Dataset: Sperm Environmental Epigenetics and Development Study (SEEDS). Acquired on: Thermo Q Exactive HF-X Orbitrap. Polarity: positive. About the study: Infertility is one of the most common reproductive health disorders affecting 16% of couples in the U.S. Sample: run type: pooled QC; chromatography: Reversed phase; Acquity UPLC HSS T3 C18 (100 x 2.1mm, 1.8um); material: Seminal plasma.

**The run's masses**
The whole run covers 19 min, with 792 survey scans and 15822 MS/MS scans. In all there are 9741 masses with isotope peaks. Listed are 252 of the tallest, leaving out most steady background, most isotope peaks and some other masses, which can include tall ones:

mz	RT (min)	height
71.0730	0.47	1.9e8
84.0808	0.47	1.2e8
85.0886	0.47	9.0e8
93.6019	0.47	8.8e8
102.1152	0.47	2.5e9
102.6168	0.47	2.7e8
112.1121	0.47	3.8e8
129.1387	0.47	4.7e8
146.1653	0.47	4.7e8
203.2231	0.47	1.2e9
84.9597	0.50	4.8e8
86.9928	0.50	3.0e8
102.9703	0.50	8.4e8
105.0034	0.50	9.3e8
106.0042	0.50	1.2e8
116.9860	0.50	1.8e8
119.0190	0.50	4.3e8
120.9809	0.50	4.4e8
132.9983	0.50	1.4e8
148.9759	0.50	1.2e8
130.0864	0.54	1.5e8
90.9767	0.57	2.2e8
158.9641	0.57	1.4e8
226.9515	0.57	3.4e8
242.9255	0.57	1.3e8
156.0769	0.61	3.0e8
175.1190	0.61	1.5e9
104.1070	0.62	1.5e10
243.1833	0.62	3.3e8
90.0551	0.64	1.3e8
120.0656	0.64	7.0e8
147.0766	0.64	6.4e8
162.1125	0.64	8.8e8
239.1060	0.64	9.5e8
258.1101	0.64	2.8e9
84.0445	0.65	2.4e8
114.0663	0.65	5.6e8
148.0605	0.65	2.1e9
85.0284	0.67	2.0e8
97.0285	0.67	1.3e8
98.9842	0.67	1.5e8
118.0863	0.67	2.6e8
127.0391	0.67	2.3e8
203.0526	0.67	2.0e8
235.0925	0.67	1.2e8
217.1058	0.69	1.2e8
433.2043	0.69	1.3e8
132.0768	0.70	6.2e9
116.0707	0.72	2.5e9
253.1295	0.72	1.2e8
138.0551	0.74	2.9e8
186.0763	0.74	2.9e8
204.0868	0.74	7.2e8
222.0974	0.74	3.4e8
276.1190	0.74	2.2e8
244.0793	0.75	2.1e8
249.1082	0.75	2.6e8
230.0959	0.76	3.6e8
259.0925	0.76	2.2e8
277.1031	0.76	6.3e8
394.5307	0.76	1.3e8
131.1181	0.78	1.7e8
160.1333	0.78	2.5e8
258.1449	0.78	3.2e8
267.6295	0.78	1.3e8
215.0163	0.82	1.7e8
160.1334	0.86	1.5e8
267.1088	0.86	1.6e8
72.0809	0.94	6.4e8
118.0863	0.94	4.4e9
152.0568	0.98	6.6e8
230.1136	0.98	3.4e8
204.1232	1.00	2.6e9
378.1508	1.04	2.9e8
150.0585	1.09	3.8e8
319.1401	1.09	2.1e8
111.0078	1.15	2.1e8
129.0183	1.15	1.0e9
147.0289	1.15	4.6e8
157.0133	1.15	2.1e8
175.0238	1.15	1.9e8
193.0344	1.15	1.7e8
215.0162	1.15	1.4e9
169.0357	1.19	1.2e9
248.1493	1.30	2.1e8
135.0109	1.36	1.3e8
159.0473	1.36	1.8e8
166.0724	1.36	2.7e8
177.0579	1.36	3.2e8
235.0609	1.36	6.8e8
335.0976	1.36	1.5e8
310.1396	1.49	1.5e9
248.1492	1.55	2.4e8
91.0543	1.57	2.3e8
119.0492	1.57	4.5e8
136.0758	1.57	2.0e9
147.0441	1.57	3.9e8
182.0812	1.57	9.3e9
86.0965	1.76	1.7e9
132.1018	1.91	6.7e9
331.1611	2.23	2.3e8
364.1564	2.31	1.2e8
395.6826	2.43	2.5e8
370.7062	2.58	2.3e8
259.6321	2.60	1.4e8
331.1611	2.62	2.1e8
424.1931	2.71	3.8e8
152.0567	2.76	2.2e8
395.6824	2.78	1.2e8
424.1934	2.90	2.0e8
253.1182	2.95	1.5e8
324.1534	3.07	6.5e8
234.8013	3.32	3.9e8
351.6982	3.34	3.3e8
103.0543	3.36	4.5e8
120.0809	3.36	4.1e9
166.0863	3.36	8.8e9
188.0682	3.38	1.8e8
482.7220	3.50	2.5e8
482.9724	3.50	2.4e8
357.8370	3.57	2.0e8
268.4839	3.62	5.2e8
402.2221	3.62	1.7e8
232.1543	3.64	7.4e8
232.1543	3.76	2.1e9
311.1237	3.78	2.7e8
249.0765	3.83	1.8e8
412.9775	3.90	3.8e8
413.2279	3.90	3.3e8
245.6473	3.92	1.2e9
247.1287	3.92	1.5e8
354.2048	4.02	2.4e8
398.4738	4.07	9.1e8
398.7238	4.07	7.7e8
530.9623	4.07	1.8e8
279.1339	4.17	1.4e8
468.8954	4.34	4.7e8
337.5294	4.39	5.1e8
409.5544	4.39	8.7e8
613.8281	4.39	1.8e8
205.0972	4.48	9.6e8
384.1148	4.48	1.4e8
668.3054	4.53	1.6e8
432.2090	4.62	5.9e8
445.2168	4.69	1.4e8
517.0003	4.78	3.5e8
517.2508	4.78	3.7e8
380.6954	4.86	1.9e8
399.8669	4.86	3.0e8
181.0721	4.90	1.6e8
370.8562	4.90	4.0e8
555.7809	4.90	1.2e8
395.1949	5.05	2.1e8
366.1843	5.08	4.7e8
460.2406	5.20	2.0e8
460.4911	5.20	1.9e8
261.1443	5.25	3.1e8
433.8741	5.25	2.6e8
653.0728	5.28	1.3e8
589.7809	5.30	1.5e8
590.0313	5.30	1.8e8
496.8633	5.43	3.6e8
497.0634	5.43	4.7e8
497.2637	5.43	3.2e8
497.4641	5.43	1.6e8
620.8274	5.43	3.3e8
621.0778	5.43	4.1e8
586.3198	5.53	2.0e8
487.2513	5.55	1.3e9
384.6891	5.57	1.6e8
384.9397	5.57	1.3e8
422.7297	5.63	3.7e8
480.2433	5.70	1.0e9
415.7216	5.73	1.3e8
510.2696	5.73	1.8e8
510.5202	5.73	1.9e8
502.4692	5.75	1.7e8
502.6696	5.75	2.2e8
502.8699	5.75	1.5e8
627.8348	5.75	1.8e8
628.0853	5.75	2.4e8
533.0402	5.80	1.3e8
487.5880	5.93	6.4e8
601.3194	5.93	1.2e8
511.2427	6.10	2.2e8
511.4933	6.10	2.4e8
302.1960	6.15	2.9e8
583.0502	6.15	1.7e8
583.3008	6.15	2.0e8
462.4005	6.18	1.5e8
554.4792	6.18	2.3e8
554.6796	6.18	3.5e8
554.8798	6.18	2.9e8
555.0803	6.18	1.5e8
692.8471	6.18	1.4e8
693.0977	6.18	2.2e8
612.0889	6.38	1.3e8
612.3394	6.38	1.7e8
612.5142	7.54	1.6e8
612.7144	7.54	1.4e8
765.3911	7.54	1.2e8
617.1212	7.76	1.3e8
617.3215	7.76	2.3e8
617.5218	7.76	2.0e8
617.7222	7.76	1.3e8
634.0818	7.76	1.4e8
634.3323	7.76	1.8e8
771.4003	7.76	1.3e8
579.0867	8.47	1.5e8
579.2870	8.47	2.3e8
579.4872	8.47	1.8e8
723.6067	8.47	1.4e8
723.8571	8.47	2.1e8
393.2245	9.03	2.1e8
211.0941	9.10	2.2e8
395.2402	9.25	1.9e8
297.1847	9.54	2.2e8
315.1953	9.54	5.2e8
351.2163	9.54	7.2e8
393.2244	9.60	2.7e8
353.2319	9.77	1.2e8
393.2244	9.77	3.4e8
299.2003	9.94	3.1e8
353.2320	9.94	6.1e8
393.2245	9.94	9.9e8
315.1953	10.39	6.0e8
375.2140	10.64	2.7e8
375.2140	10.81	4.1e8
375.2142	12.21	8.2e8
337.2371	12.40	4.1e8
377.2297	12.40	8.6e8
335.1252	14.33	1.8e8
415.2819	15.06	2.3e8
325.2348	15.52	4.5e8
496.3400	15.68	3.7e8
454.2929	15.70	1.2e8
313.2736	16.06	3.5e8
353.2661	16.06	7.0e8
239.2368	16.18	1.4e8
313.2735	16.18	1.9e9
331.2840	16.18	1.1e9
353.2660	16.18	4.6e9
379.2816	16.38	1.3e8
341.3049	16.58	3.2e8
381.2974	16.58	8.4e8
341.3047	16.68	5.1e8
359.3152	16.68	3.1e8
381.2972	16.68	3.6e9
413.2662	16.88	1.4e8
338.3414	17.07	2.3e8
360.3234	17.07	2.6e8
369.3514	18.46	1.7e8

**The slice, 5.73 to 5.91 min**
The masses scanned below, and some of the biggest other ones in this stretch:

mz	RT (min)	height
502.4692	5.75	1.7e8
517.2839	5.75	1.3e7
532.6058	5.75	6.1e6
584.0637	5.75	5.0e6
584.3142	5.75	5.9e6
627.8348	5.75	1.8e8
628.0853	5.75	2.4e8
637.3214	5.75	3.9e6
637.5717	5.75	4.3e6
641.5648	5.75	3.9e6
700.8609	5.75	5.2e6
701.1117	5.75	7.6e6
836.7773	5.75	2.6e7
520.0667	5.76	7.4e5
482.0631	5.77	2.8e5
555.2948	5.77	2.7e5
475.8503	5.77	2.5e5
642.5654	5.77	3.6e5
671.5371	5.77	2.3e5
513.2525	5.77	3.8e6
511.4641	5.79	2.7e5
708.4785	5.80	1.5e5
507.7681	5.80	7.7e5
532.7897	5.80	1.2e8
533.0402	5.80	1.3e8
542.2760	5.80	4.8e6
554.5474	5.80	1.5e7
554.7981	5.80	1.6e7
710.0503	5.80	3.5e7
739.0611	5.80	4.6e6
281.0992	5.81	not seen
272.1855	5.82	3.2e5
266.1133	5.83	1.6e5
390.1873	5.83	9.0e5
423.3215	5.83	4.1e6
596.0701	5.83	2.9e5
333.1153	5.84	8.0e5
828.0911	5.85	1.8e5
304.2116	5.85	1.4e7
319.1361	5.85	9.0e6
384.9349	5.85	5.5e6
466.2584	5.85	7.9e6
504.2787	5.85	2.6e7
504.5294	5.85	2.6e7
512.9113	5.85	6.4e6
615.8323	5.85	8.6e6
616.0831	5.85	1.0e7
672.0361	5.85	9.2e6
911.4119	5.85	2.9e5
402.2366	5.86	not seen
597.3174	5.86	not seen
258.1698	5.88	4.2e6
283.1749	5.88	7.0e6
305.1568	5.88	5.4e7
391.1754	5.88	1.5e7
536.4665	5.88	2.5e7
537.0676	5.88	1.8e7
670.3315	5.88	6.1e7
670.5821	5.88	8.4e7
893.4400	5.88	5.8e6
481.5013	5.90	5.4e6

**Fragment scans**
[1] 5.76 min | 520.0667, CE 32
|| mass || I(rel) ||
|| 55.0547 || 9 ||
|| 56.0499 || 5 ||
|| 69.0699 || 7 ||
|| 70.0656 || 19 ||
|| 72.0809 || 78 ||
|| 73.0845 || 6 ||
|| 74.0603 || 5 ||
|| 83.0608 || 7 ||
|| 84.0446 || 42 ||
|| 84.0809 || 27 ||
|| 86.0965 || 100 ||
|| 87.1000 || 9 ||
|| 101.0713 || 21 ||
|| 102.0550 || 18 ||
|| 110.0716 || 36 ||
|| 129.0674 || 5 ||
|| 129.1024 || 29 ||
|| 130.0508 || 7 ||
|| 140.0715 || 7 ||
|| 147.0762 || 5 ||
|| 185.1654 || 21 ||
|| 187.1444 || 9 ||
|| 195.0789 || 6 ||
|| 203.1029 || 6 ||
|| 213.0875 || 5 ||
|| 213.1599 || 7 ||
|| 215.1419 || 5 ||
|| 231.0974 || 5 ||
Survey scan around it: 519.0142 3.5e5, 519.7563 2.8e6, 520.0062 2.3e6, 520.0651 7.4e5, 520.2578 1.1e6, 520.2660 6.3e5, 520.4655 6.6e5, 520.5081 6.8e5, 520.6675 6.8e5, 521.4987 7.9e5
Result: Fragments with one fitting formula: 147.0762 C5H11N2O3+, 129.1024 C6H13N2O+, 110.0716 C5H8N3+, 102.0550 C4H8NO2+, 101.0713 C4H9N2O+, 86.0965 C5H12N+, 84.0809 C5H10N+, 84.0446 C4H6NO+, 83.0608 C4H7N2+, 72.0809 C4H10N+, 70.0656 C4H8N+, 69.0699 C5H9+, 56.0499 C3H6N+, 55.0547 C4H7+. No confident formula. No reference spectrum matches. The spectrum may be mixed.

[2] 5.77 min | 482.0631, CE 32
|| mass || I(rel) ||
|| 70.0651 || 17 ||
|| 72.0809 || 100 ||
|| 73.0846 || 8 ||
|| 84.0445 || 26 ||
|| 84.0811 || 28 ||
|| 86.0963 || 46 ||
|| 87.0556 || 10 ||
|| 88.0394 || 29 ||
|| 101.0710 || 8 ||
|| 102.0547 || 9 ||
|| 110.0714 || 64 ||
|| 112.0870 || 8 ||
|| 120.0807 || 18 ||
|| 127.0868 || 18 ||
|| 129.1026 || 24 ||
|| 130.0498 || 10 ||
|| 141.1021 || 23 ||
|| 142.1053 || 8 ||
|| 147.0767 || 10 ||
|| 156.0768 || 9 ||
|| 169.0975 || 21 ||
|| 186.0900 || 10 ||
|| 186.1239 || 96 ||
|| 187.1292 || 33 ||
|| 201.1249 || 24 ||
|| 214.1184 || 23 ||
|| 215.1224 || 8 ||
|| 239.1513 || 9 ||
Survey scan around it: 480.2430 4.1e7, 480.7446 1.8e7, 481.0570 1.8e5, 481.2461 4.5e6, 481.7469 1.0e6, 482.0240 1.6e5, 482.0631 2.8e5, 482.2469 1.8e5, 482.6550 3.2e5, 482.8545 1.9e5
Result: Fragments with one fitting formula: 169.0975 C8H13N2O2+, 156.0768 C6H10N3O2+, 147.0767 C5H11N2O3+, 141.1021 C7H13N2O+, 130.0498 C5H8NO3+, 129.1026 C6H13N2O+, 127.0868 C6H11N2O+, 120.0807 C8H10N+, 112.0870 C5H10N3+, 110.0714 C5H8N3+, 102.0547 C4H8NO2+, 101.0710 C4H9N2O+, 88.0394 C3H6NO2+, 87.0556 C3H7N2O+, 86.0963 C5H12N+, 84.0811 C5H10N+, 84.0445 C4H6NO+, 72.0809 C4H10N+, 70.0651 C4H8N+. No confident formula. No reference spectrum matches. The spectrum may be mixed.

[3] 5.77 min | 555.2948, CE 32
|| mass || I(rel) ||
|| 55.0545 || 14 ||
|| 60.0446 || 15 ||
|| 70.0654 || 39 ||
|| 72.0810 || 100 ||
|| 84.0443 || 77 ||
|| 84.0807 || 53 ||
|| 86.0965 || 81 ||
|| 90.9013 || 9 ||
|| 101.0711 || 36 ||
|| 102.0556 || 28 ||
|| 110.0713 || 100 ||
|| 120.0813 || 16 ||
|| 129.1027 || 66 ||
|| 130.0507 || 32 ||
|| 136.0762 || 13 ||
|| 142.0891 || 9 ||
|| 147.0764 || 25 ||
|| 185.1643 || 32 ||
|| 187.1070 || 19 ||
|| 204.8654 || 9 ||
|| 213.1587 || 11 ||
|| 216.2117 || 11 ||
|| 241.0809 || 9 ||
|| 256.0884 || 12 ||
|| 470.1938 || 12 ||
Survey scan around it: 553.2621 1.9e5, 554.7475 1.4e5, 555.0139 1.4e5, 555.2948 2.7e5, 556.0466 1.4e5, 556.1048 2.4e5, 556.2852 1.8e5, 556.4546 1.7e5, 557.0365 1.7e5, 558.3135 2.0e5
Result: Fragments with one fitting formula: 147.0764 C5H11N2O3+, 136.0762 C8H10NO+, 129.1027 C6H13N2O+, 120.0813 C8H10N+, 110.0713 C5H8N3+, 102.0556 C4H8NO2+, 101.0711 C4H9N2O+, 86.0965 C5H12N+, 84.0807 C5H10N+, 84.0443 C4H6NO+, 72.0810 C4H10N+, 70.0654 C4H8N+, 60.0446 C2H6NO+, 55.0545 C4H7+. No confident formula. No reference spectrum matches. The spectrum may be mixed.

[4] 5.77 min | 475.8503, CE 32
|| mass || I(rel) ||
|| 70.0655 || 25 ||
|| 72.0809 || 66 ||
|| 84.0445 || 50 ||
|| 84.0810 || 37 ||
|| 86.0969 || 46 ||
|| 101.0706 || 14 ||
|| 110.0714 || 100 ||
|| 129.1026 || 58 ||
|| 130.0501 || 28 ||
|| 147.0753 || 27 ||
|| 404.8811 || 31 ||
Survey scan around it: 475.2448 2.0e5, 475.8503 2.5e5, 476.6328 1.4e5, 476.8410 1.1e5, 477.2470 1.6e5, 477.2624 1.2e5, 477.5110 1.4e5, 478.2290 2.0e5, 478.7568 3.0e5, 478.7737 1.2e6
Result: Fragments with one fitting formula: 130.0501 C5H8NO3+, 129.1026 C6H13N2O+, 110.0714 C5H8N3+, 101.0706 C4H9N2O+, 86.0969 C5H12N+, 84.0810 C5H10N+, 84.0445 C4H6NO+, 72.0809 C4H10N+, 70.0655 C4H8N+. No confident formula. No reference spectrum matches.

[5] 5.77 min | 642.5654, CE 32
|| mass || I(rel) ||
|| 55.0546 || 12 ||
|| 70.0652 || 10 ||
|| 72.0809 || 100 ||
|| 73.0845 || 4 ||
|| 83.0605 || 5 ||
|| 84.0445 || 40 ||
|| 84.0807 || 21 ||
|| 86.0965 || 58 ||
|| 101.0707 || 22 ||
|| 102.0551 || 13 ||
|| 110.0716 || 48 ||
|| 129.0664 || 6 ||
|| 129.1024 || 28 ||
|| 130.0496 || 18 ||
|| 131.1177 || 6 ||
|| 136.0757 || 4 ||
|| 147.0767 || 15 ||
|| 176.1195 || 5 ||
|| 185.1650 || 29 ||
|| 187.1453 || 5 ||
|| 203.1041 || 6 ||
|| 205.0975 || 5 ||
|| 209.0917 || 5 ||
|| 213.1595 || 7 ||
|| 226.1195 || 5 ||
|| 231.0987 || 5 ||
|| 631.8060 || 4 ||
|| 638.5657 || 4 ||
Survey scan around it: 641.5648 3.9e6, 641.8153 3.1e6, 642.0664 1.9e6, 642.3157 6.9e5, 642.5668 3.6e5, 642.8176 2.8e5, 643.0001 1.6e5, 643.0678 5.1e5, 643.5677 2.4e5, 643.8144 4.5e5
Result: Fragments with one fitting formula: 147.0767 C5H11N2O3+, 131.1177 C6H15N2O+, 130.0496 C5H8NO3+, 129.1024 C6H13N2O+, 129.0664 C5H9N2O2+, 110.0716 C5H8N3+, 102.0551 C4H8NO2+, 101.0707 C4H9N2O+, 86.0965 C5H12N+, 84.0807 C5H10N+, 84.0445 C4H6NO+, 83.0605 C4H7N2+, 72.0809 C4H10N+, 70.0652 C4H8N+, 55.0546 C4H7+. No confident formula. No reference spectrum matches. The spectrum may be mixed.

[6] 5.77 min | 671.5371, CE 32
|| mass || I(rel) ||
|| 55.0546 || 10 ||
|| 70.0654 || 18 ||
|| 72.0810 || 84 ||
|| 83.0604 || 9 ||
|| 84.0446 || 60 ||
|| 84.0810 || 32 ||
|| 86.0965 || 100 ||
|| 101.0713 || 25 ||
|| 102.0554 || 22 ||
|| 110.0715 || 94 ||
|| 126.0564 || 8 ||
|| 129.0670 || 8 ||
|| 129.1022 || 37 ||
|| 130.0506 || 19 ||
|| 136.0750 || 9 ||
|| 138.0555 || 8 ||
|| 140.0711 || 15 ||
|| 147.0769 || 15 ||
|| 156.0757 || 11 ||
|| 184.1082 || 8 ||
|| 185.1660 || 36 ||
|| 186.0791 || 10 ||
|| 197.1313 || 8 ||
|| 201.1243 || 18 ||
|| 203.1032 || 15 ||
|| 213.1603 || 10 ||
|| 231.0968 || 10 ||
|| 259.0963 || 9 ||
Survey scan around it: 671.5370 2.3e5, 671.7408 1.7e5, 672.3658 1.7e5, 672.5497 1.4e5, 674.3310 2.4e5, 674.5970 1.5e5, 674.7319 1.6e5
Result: Fragments with one fitting formula: 147.0769 C5H11N2O3+, 140.0711 C7H10NO2+, 138.0555 C7H8NO2+, 130.0506 C5H8NO3+, 129.1022 C6H13N2O+, 110.0715 C5H8N3+, 102.0554 C4H8NO2+, 101.0713 C4H9N2O+, 86.0965 C5H12N+, 84.0810 C5H10N+, 84.0446 C4H6NO+, 83.0604 C4H7N2+, 72.0810 C4H10N+, 70.0654 C4H8N+, 55.0546 C4H7+. No confident formula. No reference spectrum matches.

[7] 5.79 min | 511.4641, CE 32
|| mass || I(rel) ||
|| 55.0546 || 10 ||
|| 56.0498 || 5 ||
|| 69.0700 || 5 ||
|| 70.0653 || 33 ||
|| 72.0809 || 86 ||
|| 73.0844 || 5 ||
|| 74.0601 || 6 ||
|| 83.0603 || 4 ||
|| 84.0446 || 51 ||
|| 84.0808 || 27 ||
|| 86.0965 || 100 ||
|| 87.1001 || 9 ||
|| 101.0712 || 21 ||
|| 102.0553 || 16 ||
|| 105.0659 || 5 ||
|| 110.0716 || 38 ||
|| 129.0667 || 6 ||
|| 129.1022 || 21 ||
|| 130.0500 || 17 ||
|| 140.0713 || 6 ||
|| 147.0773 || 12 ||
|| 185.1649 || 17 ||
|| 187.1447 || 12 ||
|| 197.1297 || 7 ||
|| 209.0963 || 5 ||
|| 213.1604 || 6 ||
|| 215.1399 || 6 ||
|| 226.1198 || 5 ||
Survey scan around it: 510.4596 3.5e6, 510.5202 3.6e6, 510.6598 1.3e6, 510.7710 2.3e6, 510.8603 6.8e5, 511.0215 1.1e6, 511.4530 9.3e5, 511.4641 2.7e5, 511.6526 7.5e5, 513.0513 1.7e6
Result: Fragments with one fitting formula: 140.0713 C7H10NO2+, 130.0500 C5H8NO3+, 129.1022 C6H13N2O+, 110.0716 C5H8N3+, 102.0553 C4H8NO2+, 101.0712 C4H9N2O+, 86.0965 C5H12N+, 84.0808 C5H10N+, 84.0446 C4H6NO+, 74.0601 C3H8NO+, 72.0809 C4H10N+, 70.0653 C4H8N+, 55.0546 C4H7+. No confident formula. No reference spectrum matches. The spectrum may be mixed.

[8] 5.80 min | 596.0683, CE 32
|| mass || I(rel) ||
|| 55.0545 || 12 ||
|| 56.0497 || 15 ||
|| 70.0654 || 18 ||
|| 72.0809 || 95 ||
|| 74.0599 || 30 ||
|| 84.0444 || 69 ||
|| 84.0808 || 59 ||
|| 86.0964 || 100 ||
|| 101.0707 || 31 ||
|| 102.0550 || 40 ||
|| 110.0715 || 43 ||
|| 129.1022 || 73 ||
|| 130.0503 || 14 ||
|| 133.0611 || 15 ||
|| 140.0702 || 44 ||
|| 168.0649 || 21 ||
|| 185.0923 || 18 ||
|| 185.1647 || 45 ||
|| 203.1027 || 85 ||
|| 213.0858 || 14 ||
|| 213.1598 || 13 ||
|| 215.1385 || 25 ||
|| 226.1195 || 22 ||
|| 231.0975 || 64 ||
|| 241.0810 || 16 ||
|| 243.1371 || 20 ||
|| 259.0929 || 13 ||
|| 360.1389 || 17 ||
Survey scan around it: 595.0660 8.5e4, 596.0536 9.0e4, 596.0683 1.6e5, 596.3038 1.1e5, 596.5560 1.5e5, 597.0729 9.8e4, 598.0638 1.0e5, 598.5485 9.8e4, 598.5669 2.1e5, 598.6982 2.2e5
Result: Fragments with one fitting formula: 130.0503 C5H8NO3+, 129.1022 C6H13N2O+, 110.0715 C5H8N3+, 102.0550 C4H8NO2+, 101.0707 C4H9N2O+, 86.0964 C5H12N+, 84.0808 C5H10N+, 84.0444 C4H6NO+, 74.0599 C3H8NO+, 72.0809 C4H10N+, 70.0654 C4H8N+, 56.0497 C3H6N+, 55.0545 C4H7+. No confident formula. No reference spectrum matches. The spectrum may be mixed.

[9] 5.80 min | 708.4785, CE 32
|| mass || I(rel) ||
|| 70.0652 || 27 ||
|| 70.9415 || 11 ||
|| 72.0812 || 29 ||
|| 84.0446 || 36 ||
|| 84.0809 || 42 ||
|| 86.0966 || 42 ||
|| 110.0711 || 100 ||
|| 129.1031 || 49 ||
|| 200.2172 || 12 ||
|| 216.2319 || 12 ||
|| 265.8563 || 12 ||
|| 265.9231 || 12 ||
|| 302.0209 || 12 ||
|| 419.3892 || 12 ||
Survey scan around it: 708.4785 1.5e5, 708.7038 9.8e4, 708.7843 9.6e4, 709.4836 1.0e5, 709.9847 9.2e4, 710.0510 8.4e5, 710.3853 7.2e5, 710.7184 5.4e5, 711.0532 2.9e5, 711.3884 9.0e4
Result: Fragments with one fitting formula: 110.0711 C5H8N3+, 86.0966 C5H12N+, 84.0809 C5H10N+, 84.0446 C4H6NO+, 72.0812 C4H10N+, 70.0652 C4H8N+. No confident formula. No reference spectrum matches. The spectrum may be mixed.

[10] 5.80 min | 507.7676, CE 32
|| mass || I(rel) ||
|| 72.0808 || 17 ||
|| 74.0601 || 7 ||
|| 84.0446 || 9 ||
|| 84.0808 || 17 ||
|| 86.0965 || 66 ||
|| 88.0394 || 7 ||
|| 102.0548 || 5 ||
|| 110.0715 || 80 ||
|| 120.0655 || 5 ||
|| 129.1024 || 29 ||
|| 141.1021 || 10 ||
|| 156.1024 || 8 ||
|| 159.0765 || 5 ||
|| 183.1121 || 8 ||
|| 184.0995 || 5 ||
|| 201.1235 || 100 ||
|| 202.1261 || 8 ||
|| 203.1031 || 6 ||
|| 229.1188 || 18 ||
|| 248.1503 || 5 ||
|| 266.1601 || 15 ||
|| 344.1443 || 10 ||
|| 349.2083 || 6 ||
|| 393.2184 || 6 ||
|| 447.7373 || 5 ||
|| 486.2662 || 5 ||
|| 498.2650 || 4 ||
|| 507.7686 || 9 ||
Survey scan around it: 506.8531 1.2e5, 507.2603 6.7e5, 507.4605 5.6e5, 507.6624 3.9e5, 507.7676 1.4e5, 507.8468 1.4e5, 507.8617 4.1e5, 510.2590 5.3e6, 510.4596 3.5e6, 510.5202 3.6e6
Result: Fragments with one fitting formula: 159.0765 C6H11N2O3+, 156.1024 C8H14NO2+, 141.1021 C7H13N2O+, 129.1024 C6H13N2O+, 120.0655 C4H10NO3+, 110.0715 C5H8N3+, 102.0548 C4H8NO2+, 88.0394 C3H6NO2+, 86.0965 C5H12N+, 84.0808 C5H10N+, 84.0446 C4H6NO+, 74.0601 C3H8NO+, 72.0808 C4H10N+. No confident formula. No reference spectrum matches. The spectrum may be mixed.

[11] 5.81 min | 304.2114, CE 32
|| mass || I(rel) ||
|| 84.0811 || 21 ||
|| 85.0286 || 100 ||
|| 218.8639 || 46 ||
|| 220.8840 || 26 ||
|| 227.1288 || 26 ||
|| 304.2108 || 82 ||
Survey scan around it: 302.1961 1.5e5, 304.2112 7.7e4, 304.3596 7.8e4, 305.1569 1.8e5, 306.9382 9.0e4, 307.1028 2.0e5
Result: Tentatively the lipid CAR 8:0;O (C15H29NO5, [M+H]+). This scan alone may not settle the call. The spectrum may be mixed.
Assigned peaks: 84.0811: C5H10N+; 85.0286: C4H5O2+; 227.1288: C12H19O4+; 304.2108: C15H30NO5+ (precursor)

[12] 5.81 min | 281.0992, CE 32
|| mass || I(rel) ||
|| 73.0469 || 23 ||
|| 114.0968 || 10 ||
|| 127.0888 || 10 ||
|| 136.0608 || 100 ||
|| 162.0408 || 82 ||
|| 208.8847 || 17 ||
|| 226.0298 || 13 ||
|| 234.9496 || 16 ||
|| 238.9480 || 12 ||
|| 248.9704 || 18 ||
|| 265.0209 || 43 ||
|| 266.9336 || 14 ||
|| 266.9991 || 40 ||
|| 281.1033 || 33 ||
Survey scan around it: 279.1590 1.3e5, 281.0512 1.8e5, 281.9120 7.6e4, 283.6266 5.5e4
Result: Ion formula C10H13N6O4+; adduct and structure open. This scan alone may not settle the call.

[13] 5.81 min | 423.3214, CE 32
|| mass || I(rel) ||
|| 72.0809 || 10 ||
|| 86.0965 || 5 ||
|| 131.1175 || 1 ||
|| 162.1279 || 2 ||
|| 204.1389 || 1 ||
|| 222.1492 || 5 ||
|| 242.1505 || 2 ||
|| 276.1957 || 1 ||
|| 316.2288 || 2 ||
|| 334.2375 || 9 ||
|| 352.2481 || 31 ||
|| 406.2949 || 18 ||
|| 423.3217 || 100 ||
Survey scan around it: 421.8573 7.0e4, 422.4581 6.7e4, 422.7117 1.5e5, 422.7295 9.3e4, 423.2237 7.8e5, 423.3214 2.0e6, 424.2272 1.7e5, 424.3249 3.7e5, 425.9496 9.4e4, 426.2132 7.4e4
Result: Ion formula C24H43N2O4+; adduct and structure open.
Assigned peaks: 72.0809: C4H10N+; 86.0965: C5H12N+; 131.1175: C6H15N2O+; 162.1279: C11H16N+; 204.1389: C13H18NO+; 222.1492: C13H20NO2+; 276.1957: C17H26NO2+ (C7H17NO2 lost); 334.2375: C20H32NO3+ (C4H11NO lost); 352.2481: C20H34NO4+ (C4H9N lost); 406.2949: C24H40NO4+ (NH3 lost); 423.3217: C24H43N2O4+ (precursor)

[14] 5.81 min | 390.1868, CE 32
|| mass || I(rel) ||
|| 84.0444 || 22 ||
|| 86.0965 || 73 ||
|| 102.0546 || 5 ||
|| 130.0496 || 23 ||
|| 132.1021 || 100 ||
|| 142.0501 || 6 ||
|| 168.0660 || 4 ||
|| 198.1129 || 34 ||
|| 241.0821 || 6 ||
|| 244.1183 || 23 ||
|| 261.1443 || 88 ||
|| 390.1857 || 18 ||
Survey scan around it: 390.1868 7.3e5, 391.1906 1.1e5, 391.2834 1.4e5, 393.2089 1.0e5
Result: Likely formula C16H27N3O8 ([M+H]+, ion C16H28N3O8+).
Candidates for C16H27N3O8 [M+H]+, with the chance of each: CC(C)CC(NC(=O)CCC(NC(=O)CCC(N)C(=O)O)C(=O)O)C(=O)O (in silico) (19%); not listed (81%)
Assigned peaks: 84.0444: C4H6NO+; 86.0965: C5H12N+; 102.0546: C4H8NO2+; 130.0496: C5H8NO3+; 132.1021: C6H14NO2+; 142.0501: C6H8NO3+; 168.0660: C8H10NO3+; 198.1129: C10H16NO3+ (C6H12N2O5 lost); 241.0821: C10H13N2O5+ (C6H15NO3 lost); 244.1183: C11H18NO5+ (C5H10N2O3 lost); 261.1443: C11H21N2O5+ (C5H7NO3 lost); 390.1857: C16H28N3O8+ (precursor)

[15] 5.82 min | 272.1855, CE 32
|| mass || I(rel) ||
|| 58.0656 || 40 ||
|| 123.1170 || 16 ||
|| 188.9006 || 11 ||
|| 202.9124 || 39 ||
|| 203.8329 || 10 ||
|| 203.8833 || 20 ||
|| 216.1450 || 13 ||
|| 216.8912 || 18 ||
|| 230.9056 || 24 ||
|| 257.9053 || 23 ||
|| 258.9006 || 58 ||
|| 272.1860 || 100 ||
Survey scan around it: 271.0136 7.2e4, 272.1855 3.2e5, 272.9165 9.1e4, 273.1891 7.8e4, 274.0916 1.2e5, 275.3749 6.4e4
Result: Ion formula C14H26NO4+; adduct and structure open. Another ion of the same compound would help confirm this. Much of the strong signal is not assigned to this ion.

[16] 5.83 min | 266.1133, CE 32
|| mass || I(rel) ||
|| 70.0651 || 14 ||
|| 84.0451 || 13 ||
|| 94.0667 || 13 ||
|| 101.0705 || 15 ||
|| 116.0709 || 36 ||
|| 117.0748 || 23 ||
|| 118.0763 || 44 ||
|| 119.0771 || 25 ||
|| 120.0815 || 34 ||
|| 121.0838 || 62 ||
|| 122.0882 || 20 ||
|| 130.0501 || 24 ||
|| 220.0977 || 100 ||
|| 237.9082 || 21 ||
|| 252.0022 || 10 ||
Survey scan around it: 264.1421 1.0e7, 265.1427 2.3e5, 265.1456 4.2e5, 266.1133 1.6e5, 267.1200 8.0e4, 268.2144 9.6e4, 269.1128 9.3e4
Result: Fragments with one fitting formula: 130.0501 C5H8NO3+, 120.0815 C8H10N+, 116.0709 C5H10NO2+, 101.0705 C4H9N2O+, 84.0451 C4H6NO+, 70.0651 C4H8N+. No confident formula. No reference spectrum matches.

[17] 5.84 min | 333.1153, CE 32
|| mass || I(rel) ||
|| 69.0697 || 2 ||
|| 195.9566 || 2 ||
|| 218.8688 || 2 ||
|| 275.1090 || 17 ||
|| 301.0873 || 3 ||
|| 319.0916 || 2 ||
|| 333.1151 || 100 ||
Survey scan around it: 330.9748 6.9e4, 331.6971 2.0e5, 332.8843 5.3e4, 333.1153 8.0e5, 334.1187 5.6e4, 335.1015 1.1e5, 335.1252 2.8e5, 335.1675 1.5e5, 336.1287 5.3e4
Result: Ion formula probably C12H22NaO9+. This scan alone may not settle the call.

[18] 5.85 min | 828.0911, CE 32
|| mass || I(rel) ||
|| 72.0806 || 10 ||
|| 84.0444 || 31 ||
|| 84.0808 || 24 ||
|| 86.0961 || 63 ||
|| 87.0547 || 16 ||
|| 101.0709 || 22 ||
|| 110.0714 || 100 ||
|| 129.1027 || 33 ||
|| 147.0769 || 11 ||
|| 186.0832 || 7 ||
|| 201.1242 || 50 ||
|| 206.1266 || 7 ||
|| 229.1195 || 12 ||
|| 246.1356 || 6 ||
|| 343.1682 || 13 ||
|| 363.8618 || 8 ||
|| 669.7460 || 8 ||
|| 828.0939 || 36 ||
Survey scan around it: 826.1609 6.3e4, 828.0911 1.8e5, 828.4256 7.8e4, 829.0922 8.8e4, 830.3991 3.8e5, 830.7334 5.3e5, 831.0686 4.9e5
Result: Fragments with one fitting formula: 147.0769 C5H11N2O3+, 129.1027 C6H13N2O+, 110.0714 C5H8N3+, 101.0709 C4H9N2O+, 86.0961 C5H12N+, 84.0808 C5H10N+, 84.0444 C4H6NO+, 72.0806 C4H10N+. No confident formula. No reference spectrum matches.

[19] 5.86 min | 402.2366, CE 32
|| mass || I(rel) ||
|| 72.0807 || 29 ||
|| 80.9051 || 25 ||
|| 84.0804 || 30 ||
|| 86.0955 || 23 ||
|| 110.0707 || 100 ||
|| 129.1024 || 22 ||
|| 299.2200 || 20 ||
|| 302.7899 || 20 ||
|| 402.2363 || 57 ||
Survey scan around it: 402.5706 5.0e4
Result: Fragments with one fitting formula: 129.1024 C6H13N2O+, 84.0804 C5H10N+, 72.0807 C4H10N+. Candidate ion formulas, none certain: C20H33N3NaO4+, score 0.08. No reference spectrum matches.

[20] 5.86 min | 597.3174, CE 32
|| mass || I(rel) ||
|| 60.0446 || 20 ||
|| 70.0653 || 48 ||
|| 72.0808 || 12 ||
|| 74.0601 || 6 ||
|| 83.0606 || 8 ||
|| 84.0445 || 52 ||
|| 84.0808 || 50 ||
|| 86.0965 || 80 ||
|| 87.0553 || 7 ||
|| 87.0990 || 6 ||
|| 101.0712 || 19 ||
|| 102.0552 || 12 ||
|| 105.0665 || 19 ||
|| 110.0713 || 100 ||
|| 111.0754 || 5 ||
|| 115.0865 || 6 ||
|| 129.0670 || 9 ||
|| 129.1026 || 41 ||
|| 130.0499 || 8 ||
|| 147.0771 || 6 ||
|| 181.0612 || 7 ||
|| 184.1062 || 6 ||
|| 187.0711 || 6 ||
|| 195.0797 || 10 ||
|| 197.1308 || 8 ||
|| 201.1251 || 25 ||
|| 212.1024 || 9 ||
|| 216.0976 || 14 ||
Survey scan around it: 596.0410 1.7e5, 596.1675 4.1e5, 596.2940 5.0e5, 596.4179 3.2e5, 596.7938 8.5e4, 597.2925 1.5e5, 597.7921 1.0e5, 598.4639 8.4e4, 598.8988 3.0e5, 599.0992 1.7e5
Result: Fragments with one fitting formula: 147.0771 C5H11N2O3+, 130.0499 C5H8NO3+, 129.1026 C6H13N2O+, 115.0865 C5H11N2O+, 110.0713 C5H8N3+, 105.0665 C3H9N2O2+, 102.0552 C4H8NO2+, 101.0712 C4H9N2O+, 87.0553 C3H7N2O+, 86.0965 C5H12N+, 84.0808 C5H10N+, 84.0445 C4H6NO+, 83.0606 C4H7N2+, 74.0601 C3H8NO+, 72.0808 C4H10N+, 70.0653 C4H8N+, 60.0446 C2H6NO+. No confident formula. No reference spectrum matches.

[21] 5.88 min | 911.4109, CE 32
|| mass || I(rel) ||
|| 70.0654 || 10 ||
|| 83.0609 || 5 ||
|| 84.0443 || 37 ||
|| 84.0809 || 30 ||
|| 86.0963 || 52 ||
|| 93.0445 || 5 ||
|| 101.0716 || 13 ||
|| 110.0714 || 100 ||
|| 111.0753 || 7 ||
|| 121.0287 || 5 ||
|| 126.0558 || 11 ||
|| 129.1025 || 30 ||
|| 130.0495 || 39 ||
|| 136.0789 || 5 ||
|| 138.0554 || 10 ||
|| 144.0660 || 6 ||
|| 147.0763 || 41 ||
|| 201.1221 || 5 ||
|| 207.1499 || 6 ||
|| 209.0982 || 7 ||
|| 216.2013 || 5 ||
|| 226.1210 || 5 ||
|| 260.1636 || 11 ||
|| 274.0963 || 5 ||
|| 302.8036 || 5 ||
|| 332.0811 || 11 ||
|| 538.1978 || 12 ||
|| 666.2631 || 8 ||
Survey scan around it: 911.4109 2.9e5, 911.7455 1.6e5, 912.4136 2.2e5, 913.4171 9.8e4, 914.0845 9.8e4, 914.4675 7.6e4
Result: Fragments with one fitting formula: 147.0763 C5H11N2O3+, 144.0660 C6H10NO3+, 138.0554 C7H8NO2+, 130.0495 C5H8NO3+, 129.1025 C6H13N2O+, 110.0714 C5H8N3+, 101.0716 C4H9N2O+, 93.0445 C5H5N2+, 86.0963 C5H12N+, 84.0809 C5H10N+, 84.0443 C4H6NO+, 70.0654 C4H8N+. No confident formula. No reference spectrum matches.

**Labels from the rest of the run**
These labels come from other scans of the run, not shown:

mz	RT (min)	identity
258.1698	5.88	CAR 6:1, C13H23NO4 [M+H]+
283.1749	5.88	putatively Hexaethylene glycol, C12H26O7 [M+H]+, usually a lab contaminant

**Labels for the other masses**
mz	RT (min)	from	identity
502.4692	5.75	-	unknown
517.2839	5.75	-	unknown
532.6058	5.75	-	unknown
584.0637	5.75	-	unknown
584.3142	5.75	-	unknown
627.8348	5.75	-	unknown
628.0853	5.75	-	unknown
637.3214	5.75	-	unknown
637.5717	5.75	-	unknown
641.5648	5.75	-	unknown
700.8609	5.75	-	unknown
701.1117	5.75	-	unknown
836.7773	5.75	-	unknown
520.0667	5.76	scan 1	unknown
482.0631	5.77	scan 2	unknown
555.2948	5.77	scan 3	unknown
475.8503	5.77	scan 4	unknown
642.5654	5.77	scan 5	unknown
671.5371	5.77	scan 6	unknown
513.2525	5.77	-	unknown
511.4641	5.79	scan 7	unknown
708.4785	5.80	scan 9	unknown
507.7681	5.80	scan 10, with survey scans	probably an isotope peak of 507.2670
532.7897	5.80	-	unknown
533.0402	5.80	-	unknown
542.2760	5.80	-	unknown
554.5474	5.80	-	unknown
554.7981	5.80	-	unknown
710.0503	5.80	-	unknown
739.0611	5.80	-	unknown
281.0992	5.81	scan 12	probably C10H13N6O4+ (not in the survey scan, so doubtful)
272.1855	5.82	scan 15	probably C14H26NO4+ (the spectrum may be mixed)
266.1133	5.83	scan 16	unknown
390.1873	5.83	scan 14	probably C16H27N3O8 [M+H]+
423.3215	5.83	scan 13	C24H43N2O4+
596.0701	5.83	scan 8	unknown
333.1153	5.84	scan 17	tentatively C12H22NaO9+
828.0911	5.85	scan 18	unknown
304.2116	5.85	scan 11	tentatively CAR 8:0;O, C15H29NO5 [M+H]+ (the spectrum may be mixed)
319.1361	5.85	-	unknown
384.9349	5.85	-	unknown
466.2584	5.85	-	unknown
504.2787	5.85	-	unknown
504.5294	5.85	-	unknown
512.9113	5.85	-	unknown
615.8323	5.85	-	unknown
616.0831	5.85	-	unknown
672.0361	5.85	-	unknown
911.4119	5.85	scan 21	unknown
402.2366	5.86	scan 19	unknown
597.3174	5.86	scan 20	unknown
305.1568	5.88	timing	probably [M+Na]+ of the molecule that gives 283.1749 (putatively Hexaethylene glycol), usually a lab contaminant
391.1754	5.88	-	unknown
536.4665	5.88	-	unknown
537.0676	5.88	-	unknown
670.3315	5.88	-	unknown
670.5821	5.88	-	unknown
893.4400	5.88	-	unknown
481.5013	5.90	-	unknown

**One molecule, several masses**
- At 5.88 min, 2 masses probably come from one molecule, putatively Hexaethylene glycol (C12H26O7), usually a lab contaminant: 283.1749 [M+H]+ and 305.1568 [M+Na]+.